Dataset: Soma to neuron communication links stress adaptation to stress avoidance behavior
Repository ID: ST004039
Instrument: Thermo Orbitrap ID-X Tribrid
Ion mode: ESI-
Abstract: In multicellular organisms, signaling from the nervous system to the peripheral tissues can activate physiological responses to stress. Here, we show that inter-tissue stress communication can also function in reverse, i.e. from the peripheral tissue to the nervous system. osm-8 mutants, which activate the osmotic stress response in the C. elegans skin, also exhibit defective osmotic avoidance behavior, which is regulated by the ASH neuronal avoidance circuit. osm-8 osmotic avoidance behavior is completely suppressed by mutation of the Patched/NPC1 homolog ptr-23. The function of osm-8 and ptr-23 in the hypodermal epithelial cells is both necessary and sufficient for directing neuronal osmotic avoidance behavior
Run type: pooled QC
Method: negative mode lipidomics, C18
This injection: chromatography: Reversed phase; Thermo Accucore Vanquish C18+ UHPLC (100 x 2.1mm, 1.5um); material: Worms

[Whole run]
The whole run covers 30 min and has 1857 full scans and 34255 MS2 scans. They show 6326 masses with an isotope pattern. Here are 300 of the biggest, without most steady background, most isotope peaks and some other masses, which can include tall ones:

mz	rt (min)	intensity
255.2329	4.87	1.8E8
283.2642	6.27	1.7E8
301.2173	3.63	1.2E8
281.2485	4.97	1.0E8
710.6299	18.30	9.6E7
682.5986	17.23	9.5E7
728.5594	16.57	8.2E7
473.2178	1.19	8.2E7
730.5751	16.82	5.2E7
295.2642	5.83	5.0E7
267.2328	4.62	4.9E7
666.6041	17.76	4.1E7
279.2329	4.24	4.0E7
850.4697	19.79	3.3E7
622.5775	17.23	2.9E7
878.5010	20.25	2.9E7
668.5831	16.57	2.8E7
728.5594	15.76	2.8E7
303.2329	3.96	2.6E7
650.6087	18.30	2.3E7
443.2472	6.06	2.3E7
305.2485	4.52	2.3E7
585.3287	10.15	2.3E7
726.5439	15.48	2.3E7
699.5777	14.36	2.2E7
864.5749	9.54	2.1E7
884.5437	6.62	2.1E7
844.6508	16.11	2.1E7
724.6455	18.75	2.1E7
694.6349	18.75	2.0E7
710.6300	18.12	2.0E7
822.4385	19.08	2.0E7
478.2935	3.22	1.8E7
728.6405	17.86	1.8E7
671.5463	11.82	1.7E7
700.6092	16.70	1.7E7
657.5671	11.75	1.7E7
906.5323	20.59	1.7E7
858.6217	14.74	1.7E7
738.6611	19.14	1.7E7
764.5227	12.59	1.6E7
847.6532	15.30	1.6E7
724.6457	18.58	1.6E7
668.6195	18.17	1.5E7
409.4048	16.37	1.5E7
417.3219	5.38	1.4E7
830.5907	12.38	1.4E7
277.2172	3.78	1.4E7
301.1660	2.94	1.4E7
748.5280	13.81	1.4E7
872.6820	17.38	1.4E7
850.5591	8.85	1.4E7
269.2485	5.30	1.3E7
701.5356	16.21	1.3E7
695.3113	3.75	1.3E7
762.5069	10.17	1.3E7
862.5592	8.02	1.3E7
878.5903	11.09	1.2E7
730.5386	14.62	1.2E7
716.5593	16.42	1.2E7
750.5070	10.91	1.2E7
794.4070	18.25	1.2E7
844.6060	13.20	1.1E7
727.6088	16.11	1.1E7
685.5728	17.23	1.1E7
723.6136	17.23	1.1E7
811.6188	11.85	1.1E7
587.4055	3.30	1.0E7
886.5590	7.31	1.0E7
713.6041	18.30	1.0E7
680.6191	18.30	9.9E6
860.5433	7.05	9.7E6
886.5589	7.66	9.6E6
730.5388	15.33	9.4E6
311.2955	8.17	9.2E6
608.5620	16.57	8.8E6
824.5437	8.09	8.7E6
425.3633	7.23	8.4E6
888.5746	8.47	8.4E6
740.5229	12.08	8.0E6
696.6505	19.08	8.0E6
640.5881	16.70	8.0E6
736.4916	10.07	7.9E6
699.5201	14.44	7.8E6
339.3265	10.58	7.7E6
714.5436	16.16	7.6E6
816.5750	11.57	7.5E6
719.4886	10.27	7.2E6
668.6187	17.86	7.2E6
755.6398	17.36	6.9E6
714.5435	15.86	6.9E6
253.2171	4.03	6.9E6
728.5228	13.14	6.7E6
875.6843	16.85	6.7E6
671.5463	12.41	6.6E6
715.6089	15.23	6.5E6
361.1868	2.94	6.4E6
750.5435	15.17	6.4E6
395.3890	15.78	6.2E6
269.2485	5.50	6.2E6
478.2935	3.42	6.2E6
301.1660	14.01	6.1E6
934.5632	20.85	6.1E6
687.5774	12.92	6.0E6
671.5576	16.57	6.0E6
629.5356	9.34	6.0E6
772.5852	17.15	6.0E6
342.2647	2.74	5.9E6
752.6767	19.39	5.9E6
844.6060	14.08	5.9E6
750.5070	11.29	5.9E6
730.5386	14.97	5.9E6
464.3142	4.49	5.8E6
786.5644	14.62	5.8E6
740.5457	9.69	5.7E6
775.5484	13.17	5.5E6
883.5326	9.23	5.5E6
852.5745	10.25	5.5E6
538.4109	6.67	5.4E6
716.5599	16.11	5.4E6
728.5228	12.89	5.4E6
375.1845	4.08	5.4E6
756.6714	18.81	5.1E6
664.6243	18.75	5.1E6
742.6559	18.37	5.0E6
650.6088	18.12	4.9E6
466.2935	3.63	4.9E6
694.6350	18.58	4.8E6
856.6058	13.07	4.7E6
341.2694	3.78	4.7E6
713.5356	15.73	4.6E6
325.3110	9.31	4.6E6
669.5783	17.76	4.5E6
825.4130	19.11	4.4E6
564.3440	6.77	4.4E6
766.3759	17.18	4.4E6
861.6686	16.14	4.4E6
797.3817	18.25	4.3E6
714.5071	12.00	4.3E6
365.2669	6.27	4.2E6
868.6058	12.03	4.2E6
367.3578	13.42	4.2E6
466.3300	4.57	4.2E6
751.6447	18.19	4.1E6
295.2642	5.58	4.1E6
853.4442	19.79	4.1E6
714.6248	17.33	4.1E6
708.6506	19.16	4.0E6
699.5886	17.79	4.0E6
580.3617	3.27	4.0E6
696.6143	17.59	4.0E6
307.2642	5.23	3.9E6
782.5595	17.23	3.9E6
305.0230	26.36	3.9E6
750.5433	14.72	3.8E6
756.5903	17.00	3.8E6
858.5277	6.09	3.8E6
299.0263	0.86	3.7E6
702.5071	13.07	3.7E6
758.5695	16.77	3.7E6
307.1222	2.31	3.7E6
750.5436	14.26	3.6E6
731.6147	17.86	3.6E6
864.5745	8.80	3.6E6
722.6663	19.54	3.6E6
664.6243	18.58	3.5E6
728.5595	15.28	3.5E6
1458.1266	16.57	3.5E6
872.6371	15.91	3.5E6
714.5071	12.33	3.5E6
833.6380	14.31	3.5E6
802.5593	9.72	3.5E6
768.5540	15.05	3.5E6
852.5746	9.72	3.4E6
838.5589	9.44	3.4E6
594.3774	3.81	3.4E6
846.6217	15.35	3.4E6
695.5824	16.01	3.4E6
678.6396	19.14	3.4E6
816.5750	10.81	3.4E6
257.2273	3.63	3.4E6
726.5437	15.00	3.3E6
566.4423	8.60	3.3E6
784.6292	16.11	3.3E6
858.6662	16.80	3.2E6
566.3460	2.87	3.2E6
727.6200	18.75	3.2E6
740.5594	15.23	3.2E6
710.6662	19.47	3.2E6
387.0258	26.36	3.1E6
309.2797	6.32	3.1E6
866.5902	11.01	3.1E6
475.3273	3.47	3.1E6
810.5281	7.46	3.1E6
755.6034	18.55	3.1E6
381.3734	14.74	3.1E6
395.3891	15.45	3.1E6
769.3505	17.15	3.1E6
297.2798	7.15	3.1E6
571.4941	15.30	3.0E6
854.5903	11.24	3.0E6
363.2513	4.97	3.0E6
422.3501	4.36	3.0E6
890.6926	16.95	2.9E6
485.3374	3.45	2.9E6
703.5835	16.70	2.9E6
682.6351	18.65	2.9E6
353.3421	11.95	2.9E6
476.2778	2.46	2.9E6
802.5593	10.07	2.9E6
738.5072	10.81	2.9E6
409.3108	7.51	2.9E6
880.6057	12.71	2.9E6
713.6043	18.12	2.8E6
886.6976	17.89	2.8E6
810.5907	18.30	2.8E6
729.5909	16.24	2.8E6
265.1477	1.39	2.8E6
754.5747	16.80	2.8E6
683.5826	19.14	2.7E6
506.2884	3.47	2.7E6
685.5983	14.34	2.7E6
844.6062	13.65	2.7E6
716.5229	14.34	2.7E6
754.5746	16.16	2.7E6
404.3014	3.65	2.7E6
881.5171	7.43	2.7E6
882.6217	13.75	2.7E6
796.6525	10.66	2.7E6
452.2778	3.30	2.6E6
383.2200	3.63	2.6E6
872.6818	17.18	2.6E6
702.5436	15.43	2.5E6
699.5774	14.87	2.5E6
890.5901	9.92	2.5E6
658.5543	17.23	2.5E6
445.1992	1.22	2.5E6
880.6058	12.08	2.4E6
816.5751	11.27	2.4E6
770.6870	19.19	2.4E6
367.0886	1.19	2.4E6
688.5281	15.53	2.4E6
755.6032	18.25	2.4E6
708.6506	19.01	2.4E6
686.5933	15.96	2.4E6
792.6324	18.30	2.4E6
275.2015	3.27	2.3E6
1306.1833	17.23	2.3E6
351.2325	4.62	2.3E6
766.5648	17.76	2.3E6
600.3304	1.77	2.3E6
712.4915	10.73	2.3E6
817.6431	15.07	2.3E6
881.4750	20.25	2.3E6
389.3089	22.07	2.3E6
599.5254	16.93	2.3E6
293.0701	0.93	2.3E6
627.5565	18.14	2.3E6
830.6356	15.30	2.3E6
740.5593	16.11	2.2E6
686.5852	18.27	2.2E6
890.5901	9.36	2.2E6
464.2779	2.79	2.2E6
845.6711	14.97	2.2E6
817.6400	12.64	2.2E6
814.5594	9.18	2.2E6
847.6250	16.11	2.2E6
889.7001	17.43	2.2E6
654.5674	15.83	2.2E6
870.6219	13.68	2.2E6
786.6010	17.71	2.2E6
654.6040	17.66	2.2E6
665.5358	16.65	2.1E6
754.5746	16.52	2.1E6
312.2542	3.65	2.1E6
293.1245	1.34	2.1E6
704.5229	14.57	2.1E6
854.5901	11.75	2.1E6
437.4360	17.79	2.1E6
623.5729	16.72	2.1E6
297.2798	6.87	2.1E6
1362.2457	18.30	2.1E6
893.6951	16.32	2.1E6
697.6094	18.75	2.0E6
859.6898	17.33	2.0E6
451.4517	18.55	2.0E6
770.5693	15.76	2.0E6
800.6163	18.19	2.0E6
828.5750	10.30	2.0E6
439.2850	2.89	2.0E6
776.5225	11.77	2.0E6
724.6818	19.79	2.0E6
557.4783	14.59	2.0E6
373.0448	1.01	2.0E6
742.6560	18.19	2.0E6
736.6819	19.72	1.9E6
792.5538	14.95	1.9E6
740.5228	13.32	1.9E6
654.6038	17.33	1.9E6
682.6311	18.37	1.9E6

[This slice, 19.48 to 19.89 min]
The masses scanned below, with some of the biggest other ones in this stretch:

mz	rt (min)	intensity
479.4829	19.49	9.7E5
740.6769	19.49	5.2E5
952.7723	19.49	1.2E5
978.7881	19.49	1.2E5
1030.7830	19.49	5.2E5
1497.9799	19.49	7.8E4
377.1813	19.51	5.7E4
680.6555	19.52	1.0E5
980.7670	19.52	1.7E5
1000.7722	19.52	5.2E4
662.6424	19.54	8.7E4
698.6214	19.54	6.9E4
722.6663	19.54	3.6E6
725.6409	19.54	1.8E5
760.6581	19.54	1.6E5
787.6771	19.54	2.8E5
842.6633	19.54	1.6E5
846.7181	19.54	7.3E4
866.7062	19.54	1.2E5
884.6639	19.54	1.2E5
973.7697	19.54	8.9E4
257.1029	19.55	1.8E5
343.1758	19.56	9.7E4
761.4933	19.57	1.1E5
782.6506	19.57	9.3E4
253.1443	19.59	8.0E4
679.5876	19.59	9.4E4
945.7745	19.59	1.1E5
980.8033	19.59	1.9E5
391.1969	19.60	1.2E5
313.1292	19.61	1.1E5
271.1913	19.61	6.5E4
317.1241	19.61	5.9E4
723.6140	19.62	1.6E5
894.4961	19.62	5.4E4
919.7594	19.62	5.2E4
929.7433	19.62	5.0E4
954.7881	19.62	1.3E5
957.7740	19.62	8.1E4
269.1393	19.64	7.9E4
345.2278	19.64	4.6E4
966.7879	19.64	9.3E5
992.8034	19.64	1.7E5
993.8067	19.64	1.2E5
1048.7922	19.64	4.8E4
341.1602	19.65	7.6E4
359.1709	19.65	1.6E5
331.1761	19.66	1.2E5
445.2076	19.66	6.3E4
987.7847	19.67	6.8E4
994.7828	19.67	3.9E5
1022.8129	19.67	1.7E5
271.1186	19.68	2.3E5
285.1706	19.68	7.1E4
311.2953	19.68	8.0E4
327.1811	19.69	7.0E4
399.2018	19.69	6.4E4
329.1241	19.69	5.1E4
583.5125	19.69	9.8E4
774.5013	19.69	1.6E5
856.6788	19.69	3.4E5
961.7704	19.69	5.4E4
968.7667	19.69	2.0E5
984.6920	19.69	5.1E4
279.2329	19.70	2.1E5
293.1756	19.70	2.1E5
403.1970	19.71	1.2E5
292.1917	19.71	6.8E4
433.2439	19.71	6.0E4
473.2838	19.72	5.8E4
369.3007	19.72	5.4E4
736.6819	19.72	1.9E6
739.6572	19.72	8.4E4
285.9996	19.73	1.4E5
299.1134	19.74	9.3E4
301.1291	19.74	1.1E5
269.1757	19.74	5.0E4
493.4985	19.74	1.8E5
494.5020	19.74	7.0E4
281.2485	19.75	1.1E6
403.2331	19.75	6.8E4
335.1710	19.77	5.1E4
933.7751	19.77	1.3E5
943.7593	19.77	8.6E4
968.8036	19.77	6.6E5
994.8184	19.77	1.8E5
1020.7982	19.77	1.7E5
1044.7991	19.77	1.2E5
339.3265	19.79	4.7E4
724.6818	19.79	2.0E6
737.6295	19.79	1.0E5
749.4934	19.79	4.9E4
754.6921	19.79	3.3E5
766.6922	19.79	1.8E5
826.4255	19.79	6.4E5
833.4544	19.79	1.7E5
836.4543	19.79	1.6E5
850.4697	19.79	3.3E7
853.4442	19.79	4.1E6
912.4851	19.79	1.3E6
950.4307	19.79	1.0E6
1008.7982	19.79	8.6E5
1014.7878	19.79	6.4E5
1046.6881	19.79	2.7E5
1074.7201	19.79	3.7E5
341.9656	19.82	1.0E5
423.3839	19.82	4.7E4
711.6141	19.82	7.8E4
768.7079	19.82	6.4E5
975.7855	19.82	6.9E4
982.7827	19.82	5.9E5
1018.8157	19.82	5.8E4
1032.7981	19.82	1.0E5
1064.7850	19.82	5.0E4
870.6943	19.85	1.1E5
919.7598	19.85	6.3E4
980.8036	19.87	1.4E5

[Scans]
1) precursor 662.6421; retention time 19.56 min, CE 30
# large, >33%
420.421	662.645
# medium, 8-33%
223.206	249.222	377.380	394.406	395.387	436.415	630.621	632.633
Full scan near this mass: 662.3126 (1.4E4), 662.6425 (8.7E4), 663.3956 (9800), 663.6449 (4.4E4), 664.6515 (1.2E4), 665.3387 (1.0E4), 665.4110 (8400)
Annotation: Likely formula C43H85NO3 ([M-H]-, ion C43H84NO3-). Estimated probability 0.96. Class: Sphingolipids.
Peak formulas, by exact mass: 662.645 precursor; 632.633 C42H82NO2-; 630.621 C42H80NO2-; 436.415 C28H54NO2-; 420.421 C28H54NO-; 394.406 C26H52NO-; 377.380 C26H49O-; 249.222 C17H29O-; 223.206 C15H27O-

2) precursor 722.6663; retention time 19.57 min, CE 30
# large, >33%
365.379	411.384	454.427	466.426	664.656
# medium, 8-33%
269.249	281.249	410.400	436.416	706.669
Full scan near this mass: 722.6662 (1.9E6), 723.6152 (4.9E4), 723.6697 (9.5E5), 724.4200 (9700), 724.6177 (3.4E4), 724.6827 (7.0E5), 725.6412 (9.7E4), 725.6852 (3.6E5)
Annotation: [M-H]- of Cer 45:1;O4, C45H89NO5. Estimated probability 0.91.
Peak formulas, by exact mass: 466.426 C29H56NO3-; 454.427 C28H56NO3-; 436.416 C28H54NO2-; 411.384 C26H51O3-; 410.400 C26H52NO2-; 365.379 C25H49O-; 281.249 C18H33O2-; 269.249 C17H33O2-

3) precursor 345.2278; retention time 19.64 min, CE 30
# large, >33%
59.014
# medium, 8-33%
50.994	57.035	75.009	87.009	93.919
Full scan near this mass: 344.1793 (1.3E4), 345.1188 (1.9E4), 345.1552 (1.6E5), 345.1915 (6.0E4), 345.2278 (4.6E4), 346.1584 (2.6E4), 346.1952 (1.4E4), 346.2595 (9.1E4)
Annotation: Best ion formula, uncertain: C18H33O6-. Estimated probability 0.85. The spectrum may be mixed.
Peak formulas, by exact mass: 87.009 C3H3O3-; 75.009 C2H3O3-; 59.014 C2H3O2-; 57.035 C3H5O-

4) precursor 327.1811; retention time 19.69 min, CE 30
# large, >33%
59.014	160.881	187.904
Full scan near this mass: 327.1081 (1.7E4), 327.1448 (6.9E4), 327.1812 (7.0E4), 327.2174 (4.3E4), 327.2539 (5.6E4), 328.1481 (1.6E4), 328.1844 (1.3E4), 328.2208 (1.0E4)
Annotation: Best ion formula, uncertain: C17H27O6-. The spectrum may be mixed.

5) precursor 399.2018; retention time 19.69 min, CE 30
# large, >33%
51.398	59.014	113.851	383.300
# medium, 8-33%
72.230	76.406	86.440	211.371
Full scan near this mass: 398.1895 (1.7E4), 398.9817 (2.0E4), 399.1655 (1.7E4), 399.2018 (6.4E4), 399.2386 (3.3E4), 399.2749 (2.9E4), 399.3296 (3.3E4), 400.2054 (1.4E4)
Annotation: Best ion formula, uncertain: C20H31O8-. Much of the strong signal is not assigned to this ion. The spectrum may be mixed.

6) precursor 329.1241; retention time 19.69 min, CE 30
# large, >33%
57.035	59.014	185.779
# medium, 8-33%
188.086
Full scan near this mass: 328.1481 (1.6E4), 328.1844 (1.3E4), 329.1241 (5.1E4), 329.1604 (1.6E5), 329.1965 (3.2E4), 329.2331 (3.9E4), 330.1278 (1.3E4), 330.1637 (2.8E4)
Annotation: Best ion formula, uncertain: C15H21O8-. Estimated probability 0.54. The spectrum may be mixed.
Peak formulas, by exact mass: 59.014 C2H3O2-; 57.035 C3H5O-

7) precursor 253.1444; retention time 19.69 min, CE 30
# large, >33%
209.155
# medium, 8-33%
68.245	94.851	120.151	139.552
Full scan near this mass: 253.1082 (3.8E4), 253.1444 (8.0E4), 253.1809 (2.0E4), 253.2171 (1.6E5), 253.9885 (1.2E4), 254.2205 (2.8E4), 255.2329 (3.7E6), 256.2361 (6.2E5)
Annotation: The ion is C14H21O4-. A better scan would help confirm this. The spectrum may be mixed.

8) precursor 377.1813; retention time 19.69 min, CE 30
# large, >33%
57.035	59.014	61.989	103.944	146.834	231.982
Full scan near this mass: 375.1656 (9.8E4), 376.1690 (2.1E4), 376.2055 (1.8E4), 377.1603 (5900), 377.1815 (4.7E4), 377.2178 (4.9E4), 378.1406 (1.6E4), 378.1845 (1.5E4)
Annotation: Best ion formula, uncertain: C17H29O9-. A better scan would help confirm this. Much of the strong signal is not assigned to this ion. The spectrum may be mixed.

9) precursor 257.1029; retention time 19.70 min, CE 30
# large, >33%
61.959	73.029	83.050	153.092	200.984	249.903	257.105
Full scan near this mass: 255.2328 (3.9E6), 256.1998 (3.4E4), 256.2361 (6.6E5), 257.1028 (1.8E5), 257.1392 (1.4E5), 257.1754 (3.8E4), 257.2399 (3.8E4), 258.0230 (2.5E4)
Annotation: Best ion formula, uncertain: C12H17O6-. Estimated probability 0.65. The spectrum may be mixed.
Peak formulas, by exact mass: 257.105 precursor; 153.092 C9H13O2-; 83.050 C5H7O-; 73.029 C3H5O2-
Ranked candidates for C12H18O6 [M-H]-: CC1(C)C(O)C1(O)C1OC(=O)C2(O)C(C)(C)C12O 8%; dipropanoyl hexanedioate, CCC(=O)OC(=O)CCCCC(=O)OC(=O)CC 3%; none of these 89%

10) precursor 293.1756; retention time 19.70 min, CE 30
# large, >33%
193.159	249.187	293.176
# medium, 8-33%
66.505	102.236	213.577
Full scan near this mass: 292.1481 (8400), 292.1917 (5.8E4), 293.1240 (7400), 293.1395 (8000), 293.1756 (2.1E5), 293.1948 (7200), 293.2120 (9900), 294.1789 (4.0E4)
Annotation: Likely formula C17H26O4 ([M-H]-, ion C17H25O4-). A better scan would help confirm this. Estimated probability 0.82.
Peak formulas, by exact mass: 293.176 precursor; 249.187 C16H25O2-; 193.159 C13H21O-

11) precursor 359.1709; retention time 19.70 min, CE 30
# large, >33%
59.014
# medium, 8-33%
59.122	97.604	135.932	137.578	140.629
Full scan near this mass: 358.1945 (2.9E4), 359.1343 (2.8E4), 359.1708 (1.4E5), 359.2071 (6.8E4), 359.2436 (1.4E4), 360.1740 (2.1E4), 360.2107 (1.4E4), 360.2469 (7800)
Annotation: The ion is C17H27O8-. A better scan would help confirm this. Estimated probability 0.95.
Peak formulas, by exact mass: 59.014 C2H3O2-

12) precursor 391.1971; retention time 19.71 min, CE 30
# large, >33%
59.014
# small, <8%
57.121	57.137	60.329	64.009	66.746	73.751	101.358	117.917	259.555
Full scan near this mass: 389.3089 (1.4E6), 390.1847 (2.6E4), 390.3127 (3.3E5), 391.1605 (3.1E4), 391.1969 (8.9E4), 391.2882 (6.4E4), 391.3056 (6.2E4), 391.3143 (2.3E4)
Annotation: Best ion formula, uncertain: C18H31O9-. Estimated probability 0.54. The spectrum may be mixed.
Peak formulas, by exact mass: 59.014 C2H3O2-

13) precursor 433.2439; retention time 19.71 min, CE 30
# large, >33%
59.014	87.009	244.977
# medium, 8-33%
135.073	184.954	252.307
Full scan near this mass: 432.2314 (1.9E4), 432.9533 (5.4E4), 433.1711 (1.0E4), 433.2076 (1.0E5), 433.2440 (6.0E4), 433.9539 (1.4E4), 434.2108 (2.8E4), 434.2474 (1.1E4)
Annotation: The ion is C21H37O9-. Another ion of the same compound would help confirm this. Much of the strong signal is not assigned to this ion. The spectrum may be mixed.

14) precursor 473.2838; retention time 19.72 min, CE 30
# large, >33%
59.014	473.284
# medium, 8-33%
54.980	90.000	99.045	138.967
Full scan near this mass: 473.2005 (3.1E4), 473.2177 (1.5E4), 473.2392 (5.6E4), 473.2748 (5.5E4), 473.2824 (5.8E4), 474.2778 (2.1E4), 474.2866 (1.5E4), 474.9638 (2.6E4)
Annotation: Formula: undetermined. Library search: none. The spectrum may be mixed.

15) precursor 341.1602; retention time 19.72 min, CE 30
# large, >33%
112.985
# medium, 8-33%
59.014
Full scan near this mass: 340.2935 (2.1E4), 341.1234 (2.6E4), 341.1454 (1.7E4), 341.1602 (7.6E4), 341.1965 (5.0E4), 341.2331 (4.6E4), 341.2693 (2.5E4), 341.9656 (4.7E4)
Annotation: Best ion formula, uncertain: C17H25O7-. A better scan would help confirm this. Much of the strong signal is not assigned to this ion. The spectrum may be mixed.

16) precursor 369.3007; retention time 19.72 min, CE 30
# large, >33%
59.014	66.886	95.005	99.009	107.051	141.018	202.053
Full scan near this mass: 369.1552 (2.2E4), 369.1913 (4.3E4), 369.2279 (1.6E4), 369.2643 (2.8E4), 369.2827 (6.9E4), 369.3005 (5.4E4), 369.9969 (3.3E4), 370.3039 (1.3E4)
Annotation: The ion is C22H41O4-. A better scan would help confirm this. Estimated probability 0.95. The spectrum may be mixed.
Peak formulas, by exact mass: 107.051 C7H7O-; 99.009 C4H3O3-; 59.014 C2H3O2-

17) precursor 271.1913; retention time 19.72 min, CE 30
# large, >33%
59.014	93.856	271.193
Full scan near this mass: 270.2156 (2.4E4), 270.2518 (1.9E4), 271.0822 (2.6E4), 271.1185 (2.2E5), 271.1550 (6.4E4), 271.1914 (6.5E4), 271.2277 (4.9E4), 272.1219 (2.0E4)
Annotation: The ion is C15H27O4-. A better scan would help confirm this. Estimated probability 0.98. The spectrum may be mixed.
Peak formulas, by exact mass: 271.193 precursor; 59.014 C2H3O2-

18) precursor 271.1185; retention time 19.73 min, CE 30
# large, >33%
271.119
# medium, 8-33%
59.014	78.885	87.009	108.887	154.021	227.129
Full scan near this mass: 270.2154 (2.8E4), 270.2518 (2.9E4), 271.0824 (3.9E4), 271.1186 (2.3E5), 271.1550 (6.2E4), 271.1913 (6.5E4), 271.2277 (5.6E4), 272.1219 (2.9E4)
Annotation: The ion is C13H19O6-. A better scan would help confirm this. Estimated probability 0.97.
Peak formulas, by exact mass: 271.119 precursor; 227.129 C12H19O4-; 87.009 C3H3O3-; 59.014 C2H3O2-

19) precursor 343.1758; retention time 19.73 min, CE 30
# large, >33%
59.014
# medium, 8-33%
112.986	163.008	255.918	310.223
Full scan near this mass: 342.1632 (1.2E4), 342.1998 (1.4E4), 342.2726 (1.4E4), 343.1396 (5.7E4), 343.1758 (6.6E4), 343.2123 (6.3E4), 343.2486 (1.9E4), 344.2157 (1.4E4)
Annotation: The ion is C17H27O7-. Much of the strong signal is not assigned to this ion. The spectrum may be mixed.

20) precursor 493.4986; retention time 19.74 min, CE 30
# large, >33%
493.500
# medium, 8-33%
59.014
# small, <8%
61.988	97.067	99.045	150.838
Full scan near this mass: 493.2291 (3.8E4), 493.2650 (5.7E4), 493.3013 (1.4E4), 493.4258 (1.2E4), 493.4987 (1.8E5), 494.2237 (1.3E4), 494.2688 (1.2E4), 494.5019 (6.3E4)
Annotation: The ion is C33H65O2-. Estimated probability 0.90.
Peak formulas, by exact mass: 493.500 precursor; 99.045 C5H7O2-; 97.067 C6H9O-; 59.014 C2H3O2-

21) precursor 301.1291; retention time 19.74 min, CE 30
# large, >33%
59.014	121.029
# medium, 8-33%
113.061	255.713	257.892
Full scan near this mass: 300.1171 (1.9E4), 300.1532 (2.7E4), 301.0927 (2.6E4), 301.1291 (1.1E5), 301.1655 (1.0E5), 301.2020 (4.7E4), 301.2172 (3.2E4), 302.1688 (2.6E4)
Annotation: Best ion formula, uncertain: C14H21O7-. Estimated probability 0.72. The spectrum may be mixed.
Peak formulas, by exact mass: 121.029 C7H5O2-; 113.061 C6H9O2-; 59.014 C2H3O2-

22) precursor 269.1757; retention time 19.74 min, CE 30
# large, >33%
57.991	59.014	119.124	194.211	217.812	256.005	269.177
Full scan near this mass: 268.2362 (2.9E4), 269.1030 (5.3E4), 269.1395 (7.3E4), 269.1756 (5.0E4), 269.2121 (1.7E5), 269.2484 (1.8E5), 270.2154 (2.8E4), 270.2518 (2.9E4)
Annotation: Best ion formula, uncertain: C15H25O4-. A better scan would help confirm this. The spectrum may be mixed.

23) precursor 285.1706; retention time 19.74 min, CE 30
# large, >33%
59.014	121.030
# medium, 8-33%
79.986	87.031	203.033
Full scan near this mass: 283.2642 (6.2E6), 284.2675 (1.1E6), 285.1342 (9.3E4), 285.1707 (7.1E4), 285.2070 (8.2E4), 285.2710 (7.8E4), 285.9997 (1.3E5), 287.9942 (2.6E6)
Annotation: Best ion formula, uncertain: C15H25O5-. Estimated probability 0.84. The spectrum may be mixed.
Peak formulas, by exact mass: 121.030 C7H5O2-; 59.014 C2H3O2-

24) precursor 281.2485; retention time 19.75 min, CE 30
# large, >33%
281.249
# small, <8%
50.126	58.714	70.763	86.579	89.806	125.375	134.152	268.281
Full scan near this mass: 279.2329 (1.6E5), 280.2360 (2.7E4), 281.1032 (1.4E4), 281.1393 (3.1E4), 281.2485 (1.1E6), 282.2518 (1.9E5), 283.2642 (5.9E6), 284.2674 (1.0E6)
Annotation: Best ion formula, uncertain: C18H33O2-. A better scan would help confirm this.

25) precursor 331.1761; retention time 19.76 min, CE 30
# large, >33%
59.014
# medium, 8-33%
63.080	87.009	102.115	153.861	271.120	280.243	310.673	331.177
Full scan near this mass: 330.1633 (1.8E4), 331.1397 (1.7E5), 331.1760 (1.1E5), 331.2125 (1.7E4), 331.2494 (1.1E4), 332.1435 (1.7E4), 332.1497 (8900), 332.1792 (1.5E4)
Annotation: Best ion formula, uncertain: C16H27O7-. A better scan would help confirm this. Estimated probability 0.83. The spectrum may be mixed.
Peak formulas, by exact mass: 331.177 precursor; 87.009 C3H3O3-; 59.014 C2H3O2-

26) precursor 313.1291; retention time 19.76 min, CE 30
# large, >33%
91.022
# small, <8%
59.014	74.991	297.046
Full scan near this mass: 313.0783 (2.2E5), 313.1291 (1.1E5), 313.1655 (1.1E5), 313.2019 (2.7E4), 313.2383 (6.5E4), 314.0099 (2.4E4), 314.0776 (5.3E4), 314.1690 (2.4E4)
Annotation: Best ion formula, uncertain: C15H21O7-. Another ion of the same compound would help confirm this. Much of the strong signal is not assigned to this ion. The spectrum may be mixed.

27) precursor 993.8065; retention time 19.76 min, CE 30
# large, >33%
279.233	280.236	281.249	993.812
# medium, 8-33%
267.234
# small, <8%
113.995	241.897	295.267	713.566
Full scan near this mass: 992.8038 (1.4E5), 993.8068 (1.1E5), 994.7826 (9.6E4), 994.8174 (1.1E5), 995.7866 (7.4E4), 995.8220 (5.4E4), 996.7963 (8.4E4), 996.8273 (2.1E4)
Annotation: [M-H]- of C59H112NO8P; a weak lead is CCCCCC=CCC=CCCCCCCCC(=O)OC(COC=CCCCCCCCCCCCCCCCCCCCC)COP(=O)(O)OCCNC(=O)CCCCCCCCCCCCC or something close to it. Estimated probability 0.52. Class: Glycerophospholipids. What was isolated is the M+1 isotope of that ion.

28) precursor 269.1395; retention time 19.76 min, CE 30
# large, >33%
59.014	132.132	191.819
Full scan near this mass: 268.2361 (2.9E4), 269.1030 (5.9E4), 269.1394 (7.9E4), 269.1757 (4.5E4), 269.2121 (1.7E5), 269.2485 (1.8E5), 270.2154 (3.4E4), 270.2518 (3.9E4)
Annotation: Best ion formula, uncertain: C14H21O5-. A better scan would help confirm this. The spectrum may be mixed.

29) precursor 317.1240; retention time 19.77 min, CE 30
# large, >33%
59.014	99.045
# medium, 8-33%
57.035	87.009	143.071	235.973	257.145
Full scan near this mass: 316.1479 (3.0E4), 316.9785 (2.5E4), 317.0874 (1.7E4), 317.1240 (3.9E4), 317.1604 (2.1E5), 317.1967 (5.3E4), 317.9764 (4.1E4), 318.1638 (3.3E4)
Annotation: Best ion formula, uncertain: C14H21O8-. Estimated probability 0.57. The spectrum may be mixed.
Peak formulas, by exact mass: 143.071 C7H11O3-; 99.045 C5H7O2-; 87.009 C3H3O3-; 59.014 C2H3O2-; 57.035 C3H5O-

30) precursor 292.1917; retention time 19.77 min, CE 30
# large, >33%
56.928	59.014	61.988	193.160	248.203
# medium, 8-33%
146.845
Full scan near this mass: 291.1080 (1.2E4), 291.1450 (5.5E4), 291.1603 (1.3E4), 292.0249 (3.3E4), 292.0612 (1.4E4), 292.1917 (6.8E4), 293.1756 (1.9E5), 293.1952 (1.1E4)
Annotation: Best ion formula, uncertain: C17H26NO3-. Another ion of the same compound would help confirm this. Estimated probability 0.74.
Peak formulas, by exact mass: 248.203 C16H26NO-; 193.160 C13H21O-; 59.014 C2H3O2-

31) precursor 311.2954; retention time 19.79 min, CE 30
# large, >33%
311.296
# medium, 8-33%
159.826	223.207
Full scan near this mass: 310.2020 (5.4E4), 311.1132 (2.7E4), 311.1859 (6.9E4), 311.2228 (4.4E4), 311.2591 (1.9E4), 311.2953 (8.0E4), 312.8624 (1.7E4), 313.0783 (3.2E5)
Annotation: The ion is C20H39O2-. A better scan would help confirm this. Estimated probability 0.95. The spectrum may be mixed.
Peak formulas, by exact mass: 311.296 precursor; 223.207 C15H27O-
Ranked candidates for C20H40O2 [M-H]-: phytanate, CC(C)CCCC(C)CCCC(C)CCCC(C)CC(=O)O 20%; icos-11-ene-1,2-diol, CCCCCCCCC=CCCCCCCCCC(O)CO 3%; none of these 77%

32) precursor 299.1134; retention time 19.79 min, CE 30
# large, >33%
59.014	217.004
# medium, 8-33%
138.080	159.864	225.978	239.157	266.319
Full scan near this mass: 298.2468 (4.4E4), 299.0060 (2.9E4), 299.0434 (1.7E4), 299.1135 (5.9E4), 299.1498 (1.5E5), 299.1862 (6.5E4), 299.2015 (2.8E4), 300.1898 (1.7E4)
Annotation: Best ion formula, uncertain: C14H19O7-. A better scan would help confirm this. The spectrum may be mixed.

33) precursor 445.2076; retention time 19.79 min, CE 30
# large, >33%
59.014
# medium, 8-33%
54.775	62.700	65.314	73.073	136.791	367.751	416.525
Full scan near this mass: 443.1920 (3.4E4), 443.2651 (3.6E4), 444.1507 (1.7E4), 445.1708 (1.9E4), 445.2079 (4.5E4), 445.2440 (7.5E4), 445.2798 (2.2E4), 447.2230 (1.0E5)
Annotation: Best ion formula, uncertain: C21H33O10-. A better scan would help confirm this. Much of the strong signal is not assigned to this ion. The spectrum may be mixed.

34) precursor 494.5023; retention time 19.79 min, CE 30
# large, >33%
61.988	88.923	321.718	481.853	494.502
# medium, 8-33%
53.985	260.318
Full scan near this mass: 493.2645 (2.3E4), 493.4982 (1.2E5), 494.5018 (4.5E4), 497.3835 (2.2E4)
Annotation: Best ion formula, uncertain: C33H65O2-. What was isolated is the M+1 isotope of that ion.

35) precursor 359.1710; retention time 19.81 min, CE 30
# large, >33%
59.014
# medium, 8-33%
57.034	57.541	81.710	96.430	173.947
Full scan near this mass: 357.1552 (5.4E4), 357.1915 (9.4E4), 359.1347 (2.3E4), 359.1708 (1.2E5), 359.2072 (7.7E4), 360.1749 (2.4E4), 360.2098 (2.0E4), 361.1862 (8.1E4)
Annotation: Best ion formula, uncertain: C17H27O8-. Estimated probability 0.88.
Peak formulas, by exact mass: 59.014 C2H3O2-; 57.034 C3H5O-

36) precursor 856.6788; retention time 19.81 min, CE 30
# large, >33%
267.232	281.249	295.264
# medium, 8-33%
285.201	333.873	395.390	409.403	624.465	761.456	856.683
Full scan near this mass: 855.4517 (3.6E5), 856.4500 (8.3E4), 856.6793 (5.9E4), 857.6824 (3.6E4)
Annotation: Likely formula C49H96NO8P ([M-H]-, ion C49H95NO8P-). Estimated probability 0.84. Class: Glycerophospholipids. The spectrum may be mixed.
Peak formulas, by exact mass: 856.683 precursor; 395.390 C26H51O2-; 295.264 C19H35O2-; 281.249 C18H33O2-; 267.232 C17H31O2-

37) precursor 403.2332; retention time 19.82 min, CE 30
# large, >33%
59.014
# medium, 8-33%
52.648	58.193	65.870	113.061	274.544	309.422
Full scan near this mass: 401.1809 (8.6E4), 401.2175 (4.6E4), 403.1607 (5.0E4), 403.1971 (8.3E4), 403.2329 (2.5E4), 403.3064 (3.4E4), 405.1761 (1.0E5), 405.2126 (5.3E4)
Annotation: The ion is C20H35O8-. Estimated probability 0.98. The spectrum may be mixed.
Peak formulas, by exact mass: 113.061 C6H9O2-; 59.014 C2H3O2-

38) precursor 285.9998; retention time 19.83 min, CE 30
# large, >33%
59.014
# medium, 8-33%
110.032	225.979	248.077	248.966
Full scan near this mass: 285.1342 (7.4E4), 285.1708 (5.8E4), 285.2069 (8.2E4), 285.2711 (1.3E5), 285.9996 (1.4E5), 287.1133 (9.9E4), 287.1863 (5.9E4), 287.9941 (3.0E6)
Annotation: Formula: undetermined. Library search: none. The spectrum may be mixed.

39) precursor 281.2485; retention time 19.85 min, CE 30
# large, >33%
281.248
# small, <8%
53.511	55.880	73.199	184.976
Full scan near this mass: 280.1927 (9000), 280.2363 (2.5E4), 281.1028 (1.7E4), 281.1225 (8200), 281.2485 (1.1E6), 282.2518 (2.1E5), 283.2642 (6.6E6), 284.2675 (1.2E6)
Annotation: Best ion formula, uncertain: C18H33O2-. Possibly formed in the source.

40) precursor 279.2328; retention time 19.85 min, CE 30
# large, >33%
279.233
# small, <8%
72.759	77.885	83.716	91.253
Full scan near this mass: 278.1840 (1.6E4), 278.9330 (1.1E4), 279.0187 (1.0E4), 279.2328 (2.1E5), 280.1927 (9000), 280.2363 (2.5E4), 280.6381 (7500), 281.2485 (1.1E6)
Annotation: Best ion formula, uncertain: C18H31O2-. Possibly formed in the source.

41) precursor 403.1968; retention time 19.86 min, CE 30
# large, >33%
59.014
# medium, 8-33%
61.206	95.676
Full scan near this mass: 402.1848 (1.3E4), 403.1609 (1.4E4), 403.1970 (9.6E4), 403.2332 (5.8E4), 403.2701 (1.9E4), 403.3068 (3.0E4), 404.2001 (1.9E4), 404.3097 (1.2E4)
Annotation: The ion is C19H31O9-. A better scan would help confirm this. Estimated probability 0.96. The spectrum may be mixed.
Peak formulas, by exact mass: 59.014 C2H3O2-

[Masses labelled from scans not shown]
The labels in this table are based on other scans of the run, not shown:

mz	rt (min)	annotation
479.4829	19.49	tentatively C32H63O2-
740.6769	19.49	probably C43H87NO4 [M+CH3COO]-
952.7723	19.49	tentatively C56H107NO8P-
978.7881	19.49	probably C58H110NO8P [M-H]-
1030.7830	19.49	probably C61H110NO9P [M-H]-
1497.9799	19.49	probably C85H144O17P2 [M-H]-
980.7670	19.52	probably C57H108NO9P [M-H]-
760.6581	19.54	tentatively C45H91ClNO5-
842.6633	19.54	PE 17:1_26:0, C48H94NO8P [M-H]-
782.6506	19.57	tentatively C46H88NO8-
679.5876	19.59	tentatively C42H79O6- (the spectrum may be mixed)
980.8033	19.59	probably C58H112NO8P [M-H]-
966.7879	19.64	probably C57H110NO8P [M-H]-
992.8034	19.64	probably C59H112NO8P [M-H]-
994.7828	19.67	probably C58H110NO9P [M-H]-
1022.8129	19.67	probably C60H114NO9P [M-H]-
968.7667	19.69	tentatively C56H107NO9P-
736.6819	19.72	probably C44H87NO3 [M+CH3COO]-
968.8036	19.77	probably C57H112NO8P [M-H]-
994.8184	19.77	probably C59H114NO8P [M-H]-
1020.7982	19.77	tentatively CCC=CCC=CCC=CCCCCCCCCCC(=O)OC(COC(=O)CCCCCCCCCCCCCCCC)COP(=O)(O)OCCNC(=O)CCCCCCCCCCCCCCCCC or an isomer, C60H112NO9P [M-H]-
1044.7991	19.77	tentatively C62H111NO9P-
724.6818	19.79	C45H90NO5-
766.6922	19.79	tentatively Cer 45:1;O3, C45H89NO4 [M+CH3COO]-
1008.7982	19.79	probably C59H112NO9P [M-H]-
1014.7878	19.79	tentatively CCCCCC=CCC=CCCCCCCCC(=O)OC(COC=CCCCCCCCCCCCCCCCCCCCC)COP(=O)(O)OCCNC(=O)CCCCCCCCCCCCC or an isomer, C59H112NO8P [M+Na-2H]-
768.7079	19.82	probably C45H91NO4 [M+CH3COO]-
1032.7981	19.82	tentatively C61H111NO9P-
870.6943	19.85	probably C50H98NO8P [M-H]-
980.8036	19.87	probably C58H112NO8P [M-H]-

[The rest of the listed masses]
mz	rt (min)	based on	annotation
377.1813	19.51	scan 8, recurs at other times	tentatively C17H29O9- (the spectrum may be mixed) (perhaps background, or a peak's tail)
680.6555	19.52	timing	probably [M-H]- of the molecule that gives 740.6769 (C43H87NO4)
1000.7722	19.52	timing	probably [M+Na-2H]- of the molecule that gives 978.7881 (C58H110NO8P)
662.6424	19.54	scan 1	probably C43H85NO3 [M-H]-
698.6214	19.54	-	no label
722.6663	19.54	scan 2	Cer 45:1;O4, C45H89NO5 [M-H]-
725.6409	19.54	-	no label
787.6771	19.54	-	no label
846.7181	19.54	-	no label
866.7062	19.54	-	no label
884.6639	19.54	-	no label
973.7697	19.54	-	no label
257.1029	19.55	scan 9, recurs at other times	tentatively C12H17O6- (the spectrum may be mixed) (perhaps background, or a peak's tail)
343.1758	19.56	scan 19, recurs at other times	probably C17H27O7- (the spectrum may be mixed) (perhaps background, or a peak's tail)
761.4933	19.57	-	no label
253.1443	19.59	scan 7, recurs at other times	probably C14H21O4- (the spectrum may be mixed) (perhaps background, or a peak's tail)
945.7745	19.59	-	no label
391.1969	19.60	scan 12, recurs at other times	tentatively C18H31O9- (the spectrum may be mixed) (perhaps background, or a peak's tail)
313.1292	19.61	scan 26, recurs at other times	tentatively C15H21O7- (the spectrum may be mixed) (perhaps background, or a peak's tail)
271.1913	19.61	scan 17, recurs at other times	probably C15H27O4- (the spectrum may be mixed) (perhaps background, or a peak's tail)
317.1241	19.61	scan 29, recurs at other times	tentatively C14H21O8- (the spectrum may be mixed) (perhaps background, or a peak's tail)
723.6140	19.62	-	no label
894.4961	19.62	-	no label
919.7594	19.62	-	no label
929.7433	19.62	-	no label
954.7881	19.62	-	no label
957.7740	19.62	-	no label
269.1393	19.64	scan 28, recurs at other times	tentatively C14H21O5- (the spectrum may be mixed) (perhaps background, or a peak's tail)
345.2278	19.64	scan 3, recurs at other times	tentatively C18H33O6- (the spectrum may be mixed) (perhaps background, or a peak's tail)
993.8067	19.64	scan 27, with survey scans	probably an isotope peak of 992.8034
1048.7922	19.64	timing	probably [M-H+CH3COONa]- of the molecule that gives 966.7879 (C57H110NO8P)
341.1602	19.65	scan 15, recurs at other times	tentatively C17H25O7- (the spectrum may be mixed) (perhaps background, or a peak's tail)
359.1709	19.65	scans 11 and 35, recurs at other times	probably C17H27O8- (perhaps background, or a peak's tail)
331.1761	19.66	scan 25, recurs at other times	tentatively C16H27O7- (the spectrum may be mixed) (perhaps background, or a peak's tail)
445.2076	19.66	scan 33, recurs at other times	tentatively C21H33O10- (the spectrum may be mixed) (perhaps background, or a peak's tail)
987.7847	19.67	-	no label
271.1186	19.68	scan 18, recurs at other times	probably C13H19O6- (perhaps background, or a peak's tail)
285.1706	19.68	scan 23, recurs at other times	tentatively C15H25O5- (the spectrum may be mixed) (perhaps background, or a peak's tail)
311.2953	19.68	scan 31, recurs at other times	probably C20H39O2- (the spectrum may be mixed) (perhaps background, or a peak's tail)
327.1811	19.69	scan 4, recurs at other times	tentatively C17H27O6- (the spectrum may be mixed) (perhaps background, or a peak's tail)
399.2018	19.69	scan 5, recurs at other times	tentatively C20H31O8- (the spectrum may be mixed) (perhaps background, or a peak's tail)
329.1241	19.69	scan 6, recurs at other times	tentatively C15H21O8- (the spectrum may be mixed) (perhaps background, or a peak's tail)
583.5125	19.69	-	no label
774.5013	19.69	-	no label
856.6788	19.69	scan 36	probably C49H96NO8P [M-H]- (the spectrum may be mixed)
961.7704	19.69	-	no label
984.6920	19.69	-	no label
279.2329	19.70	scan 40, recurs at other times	tentatively C18H31O2- (perhaps background, or a peak's tail)
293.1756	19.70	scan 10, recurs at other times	probably C17H26O4 [M-H]- (perhaps background, or a peak's tail)
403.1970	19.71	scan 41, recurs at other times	probably C19H31O9- (the spectrum may be mixed) (perhaps background, or a peak's tail)
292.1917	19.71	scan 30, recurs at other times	tentatively C17H26NO3- (perhaps background, or a peak's tail)
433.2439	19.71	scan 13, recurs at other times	probably C21H37O9- (the spectrum may be mixed) (perhaps background, or a peak's tail)
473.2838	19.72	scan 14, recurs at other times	no label (perhaps background, or a peak's tail)
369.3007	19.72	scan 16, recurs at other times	probably C22H41O4- (the spectrum may be mixed) (perhaps background, or a peak's tail)
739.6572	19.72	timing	probably [M+NO3]- of the molecule that gives 736.6819 (C44H87NO3)
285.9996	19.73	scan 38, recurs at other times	no label (perhaps background, or a peak's tail)
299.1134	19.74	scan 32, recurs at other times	tentatively C14H19O7- (the spectrum may be mixed) (perhaps background, or a peak's tail)
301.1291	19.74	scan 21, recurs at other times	tentatively C14H21O7- (the spectrum may be mixed) (perhaps background, or a peak's tail)
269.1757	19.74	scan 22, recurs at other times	tentatively C15H25O4- (the spectrum may be mixed) (perhaps background, or a peak's tail)
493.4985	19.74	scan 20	C33H65O2-
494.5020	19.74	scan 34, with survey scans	probably an isotope peak of 493.4985
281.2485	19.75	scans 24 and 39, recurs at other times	tentatively C18H33O2- (perhaps background, or a peak's tail)
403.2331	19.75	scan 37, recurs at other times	C20H35O8- (the spectrum may be mixed) (perhaps background, or a peak's tail)
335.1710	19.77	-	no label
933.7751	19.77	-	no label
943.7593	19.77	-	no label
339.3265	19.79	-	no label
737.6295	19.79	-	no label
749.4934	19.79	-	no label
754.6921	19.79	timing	probably [M+HCOO]- of the molecule that gives 768.7079 (C45H91NO4)
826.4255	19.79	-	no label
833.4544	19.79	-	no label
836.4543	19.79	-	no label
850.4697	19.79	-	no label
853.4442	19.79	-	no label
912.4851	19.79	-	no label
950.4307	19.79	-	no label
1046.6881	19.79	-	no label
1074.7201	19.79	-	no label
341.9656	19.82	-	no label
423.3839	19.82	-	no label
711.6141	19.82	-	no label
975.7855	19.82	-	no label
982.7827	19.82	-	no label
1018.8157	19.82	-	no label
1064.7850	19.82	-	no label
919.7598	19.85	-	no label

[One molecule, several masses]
- At 19.49 min, 2 masses probably come from one molecule, C43H87NO4: 740.6769 [M+CH3COO]- and 680.6555 [M-H]-.
- At 19.49 min, 2 masses probably come from one molecule, C58H110NO8P: 978.7881 [M-H]- and 1000.7722 [M+Na-2H]-.
- At 19.64 min, 2 masses probably come from one molecule, C57H110NO8P: 966.7879 [M-H]- and 1048.7922 [M-H+CH3COONa]-.
- At 19.72 min, 2 masses probably come from one molecule, C44H87NO3: 736.6819 [M+CH3COO]- and 739.6572 [M+NO3]-.
- At 19.82 min, 2 masses probably come from one molecule, C45H91NO4: 768.7079 [M+CH3COO]- and 754.6921 [M+HCOO]-.